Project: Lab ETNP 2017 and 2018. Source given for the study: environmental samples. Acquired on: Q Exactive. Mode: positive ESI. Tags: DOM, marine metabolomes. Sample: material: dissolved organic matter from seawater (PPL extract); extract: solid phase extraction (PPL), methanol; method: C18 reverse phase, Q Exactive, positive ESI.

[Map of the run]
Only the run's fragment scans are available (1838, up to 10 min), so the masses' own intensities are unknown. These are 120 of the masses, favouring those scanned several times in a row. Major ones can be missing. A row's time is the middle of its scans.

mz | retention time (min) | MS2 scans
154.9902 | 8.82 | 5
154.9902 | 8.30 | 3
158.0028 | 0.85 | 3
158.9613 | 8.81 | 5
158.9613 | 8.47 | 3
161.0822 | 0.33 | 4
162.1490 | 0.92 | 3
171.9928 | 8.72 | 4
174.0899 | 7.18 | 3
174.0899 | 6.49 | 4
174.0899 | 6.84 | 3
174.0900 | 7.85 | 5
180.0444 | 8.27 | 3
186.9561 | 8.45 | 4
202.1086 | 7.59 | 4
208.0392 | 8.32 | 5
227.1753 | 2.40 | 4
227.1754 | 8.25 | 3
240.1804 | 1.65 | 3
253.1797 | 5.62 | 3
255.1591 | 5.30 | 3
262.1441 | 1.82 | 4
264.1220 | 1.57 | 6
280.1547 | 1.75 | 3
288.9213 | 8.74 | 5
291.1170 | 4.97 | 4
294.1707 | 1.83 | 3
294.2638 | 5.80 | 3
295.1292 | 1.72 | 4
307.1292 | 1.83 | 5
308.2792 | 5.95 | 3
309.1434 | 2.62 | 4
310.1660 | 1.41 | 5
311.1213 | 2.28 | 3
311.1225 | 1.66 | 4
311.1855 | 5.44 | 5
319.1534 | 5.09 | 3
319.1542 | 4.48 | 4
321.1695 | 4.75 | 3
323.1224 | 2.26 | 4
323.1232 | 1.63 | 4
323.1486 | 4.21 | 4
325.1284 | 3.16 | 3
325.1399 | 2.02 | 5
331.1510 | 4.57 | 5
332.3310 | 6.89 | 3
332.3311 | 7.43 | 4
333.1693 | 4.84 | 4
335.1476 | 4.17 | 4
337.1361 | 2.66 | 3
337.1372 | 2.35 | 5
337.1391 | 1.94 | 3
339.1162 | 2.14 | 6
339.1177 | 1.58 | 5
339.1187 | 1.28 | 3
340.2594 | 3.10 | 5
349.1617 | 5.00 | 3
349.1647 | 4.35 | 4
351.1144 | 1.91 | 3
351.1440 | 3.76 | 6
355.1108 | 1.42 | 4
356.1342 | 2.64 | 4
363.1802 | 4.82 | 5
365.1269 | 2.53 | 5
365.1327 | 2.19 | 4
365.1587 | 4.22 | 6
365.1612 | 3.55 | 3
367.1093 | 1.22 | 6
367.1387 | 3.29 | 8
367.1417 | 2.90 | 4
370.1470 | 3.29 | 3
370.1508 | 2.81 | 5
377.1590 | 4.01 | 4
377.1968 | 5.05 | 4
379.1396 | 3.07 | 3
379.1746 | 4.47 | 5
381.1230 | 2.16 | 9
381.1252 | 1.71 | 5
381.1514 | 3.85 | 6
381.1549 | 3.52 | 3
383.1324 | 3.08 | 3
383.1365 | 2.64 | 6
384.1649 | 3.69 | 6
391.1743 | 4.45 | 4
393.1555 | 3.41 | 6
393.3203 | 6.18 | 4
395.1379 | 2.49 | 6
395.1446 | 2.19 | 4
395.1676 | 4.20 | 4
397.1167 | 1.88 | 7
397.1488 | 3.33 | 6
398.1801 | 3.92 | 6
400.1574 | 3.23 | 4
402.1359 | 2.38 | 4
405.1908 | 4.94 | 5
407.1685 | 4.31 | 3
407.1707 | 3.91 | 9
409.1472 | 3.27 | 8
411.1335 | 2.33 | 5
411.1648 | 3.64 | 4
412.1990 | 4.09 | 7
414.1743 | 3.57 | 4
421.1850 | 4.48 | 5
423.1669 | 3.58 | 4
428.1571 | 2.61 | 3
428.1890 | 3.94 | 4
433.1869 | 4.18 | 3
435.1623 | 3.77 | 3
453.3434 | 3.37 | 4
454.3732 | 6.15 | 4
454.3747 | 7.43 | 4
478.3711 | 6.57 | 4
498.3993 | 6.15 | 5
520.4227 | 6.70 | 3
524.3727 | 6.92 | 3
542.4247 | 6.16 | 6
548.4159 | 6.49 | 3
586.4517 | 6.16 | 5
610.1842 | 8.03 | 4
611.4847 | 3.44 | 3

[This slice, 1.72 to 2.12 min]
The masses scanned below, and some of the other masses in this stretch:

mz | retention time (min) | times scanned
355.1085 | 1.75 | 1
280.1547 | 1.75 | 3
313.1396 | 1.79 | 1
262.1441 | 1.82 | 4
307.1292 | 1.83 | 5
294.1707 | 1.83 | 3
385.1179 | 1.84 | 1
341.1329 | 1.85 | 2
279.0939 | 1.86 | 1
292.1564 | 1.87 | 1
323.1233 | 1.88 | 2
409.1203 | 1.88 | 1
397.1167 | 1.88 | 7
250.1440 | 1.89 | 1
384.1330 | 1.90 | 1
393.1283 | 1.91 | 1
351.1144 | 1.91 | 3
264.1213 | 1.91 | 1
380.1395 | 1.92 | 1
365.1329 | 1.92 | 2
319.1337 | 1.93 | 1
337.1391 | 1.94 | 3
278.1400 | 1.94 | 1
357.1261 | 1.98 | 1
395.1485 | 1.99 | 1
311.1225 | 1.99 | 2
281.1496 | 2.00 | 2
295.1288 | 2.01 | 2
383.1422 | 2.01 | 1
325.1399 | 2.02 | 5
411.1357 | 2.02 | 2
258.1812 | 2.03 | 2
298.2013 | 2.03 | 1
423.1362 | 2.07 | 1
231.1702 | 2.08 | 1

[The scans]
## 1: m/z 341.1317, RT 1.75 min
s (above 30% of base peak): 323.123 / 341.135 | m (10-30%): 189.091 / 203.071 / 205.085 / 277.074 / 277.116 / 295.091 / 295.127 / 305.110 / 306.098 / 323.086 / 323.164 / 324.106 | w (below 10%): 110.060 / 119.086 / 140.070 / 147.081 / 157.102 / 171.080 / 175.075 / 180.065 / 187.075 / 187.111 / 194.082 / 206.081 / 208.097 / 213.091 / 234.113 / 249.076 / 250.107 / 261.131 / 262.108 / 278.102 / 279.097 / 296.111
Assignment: Losses from the precursor: NH3 to 324.106, 2 H2O to 305.110, CH2O2 to 295.127, CH2O2 + H2O to 277.116. By mass alone: 157.102 C12H13+, 140.070 C7H10NO2+, 119.086 C9H11+, 110.060 C6H8NO+.

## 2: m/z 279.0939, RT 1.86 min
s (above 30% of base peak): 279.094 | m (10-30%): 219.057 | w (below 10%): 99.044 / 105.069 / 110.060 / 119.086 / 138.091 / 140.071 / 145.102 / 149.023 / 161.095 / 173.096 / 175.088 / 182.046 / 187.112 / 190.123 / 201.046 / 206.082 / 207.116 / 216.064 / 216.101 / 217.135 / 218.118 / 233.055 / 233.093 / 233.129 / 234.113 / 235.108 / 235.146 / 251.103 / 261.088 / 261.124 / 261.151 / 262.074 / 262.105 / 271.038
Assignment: Tentative composition C18H16OP+.

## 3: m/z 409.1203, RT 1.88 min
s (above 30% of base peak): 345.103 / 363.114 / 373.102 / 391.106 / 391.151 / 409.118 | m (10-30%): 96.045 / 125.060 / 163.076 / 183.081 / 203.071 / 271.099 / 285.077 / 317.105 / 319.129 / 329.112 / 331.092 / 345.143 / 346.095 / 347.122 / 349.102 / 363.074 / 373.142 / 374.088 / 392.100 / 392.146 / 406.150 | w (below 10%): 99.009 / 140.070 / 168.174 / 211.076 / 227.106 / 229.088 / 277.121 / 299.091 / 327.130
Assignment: Losses from the precursor: CH2O2 to 363.114, CH2O2 + H2O to 345.103. By mass alone: 125.060 C7H9O2+, 96.045 C5H6NO+.

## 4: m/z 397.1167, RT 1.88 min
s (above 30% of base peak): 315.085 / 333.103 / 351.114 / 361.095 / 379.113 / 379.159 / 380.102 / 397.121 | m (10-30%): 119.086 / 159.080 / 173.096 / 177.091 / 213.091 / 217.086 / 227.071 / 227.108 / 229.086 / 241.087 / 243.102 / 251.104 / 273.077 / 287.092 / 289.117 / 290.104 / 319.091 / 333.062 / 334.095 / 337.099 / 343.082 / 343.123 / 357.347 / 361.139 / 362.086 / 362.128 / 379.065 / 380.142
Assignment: Losses from the precursor: HCl to 361.139, 2 H2O to 361.095. By mass alone: 119.086 C9H11+.

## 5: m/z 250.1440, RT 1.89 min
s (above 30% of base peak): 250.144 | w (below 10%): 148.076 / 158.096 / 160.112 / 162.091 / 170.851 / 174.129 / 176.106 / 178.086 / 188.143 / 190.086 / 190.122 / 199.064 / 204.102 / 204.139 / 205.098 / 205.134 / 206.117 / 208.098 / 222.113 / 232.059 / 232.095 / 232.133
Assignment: The ion is C14H20NO3+.

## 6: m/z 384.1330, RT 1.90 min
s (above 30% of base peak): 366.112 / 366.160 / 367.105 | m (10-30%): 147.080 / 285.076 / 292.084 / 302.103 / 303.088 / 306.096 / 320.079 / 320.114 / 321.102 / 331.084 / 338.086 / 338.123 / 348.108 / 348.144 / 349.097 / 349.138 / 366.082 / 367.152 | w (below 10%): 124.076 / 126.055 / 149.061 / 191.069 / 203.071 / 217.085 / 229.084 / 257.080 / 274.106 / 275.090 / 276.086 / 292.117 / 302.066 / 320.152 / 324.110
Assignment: By mass alone: 126.055 C6H8NO2+, 124.076 C7H10NO+.

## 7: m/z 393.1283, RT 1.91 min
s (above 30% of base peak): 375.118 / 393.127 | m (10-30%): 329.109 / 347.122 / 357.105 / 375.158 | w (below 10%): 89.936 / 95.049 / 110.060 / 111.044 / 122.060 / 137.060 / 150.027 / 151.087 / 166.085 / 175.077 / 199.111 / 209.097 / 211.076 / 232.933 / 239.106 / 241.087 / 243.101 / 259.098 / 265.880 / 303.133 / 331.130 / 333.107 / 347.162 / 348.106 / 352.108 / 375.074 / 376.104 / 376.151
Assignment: Losses from the precursor: H2O to 375.118, CH3NO to 348.106, CH2O2 to 347.122, C2H4O2 to 333.107. By mass alone: 151.087 C8H11N2O+, 122.060 C7H8NO+, 111.044 C6H7O2+, 110.060 C6H8NO+, 95.049 C6H7O+.

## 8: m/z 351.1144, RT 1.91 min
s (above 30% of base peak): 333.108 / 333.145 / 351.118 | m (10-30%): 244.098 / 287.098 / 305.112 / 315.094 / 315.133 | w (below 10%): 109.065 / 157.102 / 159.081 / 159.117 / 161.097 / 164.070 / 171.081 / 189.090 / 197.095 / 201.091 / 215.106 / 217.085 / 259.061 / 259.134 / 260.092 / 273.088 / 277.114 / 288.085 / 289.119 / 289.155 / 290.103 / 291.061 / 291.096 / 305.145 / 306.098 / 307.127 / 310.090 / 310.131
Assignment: Losses from the precursor: 2 H2O to 315.094, CH2O2 + H2O to 287.098. By mass alone: 159.117 C12H15+, 157.102 C12H13+, 109.065 C7H9O+.

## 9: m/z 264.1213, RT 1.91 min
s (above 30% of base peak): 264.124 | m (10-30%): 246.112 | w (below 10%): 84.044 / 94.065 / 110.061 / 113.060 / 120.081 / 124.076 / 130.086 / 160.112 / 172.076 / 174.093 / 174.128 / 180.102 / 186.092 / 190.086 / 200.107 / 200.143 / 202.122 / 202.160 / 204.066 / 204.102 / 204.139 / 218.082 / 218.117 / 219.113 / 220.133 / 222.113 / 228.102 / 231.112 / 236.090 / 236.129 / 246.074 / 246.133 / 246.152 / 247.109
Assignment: Losses from the precursor: H2O to 246.112, CH2O2 to 218.117. Assigned ions: 246.112 C14H16NO3+, 222.113 C12H16NO3+, 218.117 C13H16NO2+. Ion C14H18NO4+, likely [M+H]+ of C14H17NO4; structure open.

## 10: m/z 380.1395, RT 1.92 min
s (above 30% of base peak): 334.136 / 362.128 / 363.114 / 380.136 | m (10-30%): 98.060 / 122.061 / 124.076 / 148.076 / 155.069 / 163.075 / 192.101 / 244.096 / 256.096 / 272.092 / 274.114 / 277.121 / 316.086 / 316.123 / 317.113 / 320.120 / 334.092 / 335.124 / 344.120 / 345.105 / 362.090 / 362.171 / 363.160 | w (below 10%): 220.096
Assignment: Losses from the precursor: NH3 to 363.114, 2 H2O to 344.120. Tentative composition C24H18N3O2+.

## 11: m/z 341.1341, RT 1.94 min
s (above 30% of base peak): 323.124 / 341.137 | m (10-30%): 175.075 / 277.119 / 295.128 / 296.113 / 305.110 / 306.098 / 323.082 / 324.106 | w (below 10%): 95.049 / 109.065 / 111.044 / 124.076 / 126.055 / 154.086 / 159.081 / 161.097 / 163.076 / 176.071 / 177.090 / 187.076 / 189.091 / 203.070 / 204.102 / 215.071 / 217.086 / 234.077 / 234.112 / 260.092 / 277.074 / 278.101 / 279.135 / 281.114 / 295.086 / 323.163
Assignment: Losses from the precursor: H2O to 323.124, H2O + NH3 to 306.098, CH2O2 to 295.128, CH2O2 + H2O to 277.119. By mass alone: 126.055 C6H8NO2+, 124.076 C7H10NO+, 111.044 C6H7O2+, 109.065 C7H9O+, 95.049 C6H7O+.

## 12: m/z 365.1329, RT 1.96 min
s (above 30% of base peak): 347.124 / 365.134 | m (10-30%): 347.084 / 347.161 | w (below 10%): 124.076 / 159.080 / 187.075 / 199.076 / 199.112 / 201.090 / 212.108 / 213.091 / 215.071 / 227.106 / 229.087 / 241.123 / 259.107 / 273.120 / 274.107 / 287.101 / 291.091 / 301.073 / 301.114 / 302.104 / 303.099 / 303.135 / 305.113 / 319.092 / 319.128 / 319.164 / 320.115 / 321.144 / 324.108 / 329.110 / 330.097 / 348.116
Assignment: Losses from the precursor: H2O to 347.124, CO2 to 321.144, CH2O2 to 319.128, C2H4O2 to 305.113. Fragments: 347.124 C17H19N2O6+, 321.144 C16H21N2O5+, 319.128 C16H19N2O5+, 303.135 C16H19N2O4+. Tentative composition C17H21N2O7+.

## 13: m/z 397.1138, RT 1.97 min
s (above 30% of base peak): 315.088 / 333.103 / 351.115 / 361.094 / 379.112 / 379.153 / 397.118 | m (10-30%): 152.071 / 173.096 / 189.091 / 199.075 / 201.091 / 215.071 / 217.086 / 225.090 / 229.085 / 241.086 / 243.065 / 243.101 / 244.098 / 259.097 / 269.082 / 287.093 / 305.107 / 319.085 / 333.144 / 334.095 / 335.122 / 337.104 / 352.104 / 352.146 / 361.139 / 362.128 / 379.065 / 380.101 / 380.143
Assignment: Losses from the precursor: 2 H2O to 361.094. By mass alone: 152.071 C8H10NO2+.

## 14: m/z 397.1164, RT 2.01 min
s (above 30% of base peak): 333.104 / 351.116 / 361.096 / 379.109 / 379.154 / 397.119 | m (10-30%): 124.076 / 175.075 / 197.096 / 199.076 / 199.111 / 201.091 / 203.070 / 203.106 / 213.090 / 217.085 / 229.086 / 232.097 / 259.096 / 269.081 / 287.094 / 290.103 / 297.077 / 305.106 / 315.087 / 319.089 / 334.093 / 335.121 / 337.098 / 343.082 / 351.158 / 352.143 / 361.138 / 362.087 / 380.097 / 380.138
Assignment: Losses from the precursor: 2 H2O to 361.096. By mass alone: 124.076 C7H10NO+.

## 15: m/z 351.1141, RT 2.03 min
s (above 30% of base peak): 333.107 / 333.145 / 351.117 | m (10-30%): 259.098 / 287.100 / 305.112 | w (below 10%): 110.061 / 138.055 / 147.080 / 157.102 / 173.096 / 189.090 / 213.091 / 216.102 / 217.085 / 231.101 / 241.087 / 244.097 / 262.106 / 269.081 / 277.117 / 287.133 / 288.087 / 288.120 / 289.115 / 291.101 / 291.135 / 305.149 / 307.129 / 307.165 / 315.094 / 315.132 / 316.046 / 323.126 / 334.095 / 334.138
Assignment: By mass alone: 157.102 C12H13+, 138.055 C7H8NO2+, 110.061 C6H8NO+.

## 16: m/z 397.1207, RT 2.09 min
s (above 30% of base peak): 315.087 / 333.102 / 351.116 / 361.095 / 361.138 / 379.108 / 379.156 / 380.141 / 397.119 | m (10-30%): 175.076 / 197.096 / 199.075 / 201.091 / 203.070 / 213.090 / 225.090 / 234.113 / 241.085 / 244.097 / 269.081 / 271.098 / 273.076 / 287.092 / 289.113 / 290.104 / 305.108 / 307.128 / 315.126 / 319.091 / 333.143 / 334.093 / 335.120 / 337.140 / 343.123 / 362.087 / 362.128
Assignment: Losses from the precursor: CH2O2 to 351.116. Assigned product ions: 379.108 C24H15N2O3+, 333.102 C23H13N2O+, 269.081 C16H13O4+. Tentative composition C24H17N2O4+.

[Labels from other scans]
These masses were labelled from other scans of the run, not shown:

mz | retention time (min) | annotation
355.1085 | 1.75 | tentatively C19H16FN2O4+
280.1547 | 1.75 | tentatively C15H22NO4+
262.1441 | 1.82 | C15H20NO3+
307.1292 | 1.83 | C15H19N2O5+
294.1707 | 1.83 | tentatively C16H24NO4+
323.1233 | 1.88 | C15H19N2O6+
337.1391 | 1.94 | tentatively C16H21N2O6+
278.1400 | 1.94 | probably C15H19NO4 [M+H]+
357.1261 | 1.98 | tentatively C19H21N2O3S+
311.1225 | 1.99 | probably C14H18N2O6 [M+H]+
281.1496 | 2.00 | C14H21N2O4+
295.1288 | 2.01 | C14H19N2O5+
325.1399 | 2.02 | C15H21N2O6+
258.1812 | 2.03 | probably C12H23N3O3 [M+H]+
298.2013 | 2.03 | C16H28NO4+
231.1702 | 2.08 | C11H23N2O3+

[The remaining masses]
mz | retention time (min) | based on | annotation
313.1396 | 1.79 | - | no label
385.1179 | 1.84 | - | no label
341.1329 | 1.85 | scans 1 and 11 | no label
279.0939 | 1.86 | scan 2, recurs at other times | tentatively C18H16OP+ (perhaps background, or a peak's tail)
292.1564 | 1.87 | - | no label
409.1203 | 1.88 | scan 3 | no label
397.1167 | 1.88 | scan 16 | tentatively C24H17N2O4+
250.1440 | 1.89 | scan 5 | C14H20NO3+
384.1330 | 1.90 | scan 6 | no label
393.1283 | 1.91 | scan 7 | no label
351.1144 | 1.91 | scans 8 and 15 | no label
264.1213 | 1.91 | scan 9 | probably C14H17NO4 [M+H]+
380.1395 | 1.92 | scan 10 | tentatively C24H18N3O2+
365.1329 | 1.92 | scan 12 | tentatively C17H21N2O7+
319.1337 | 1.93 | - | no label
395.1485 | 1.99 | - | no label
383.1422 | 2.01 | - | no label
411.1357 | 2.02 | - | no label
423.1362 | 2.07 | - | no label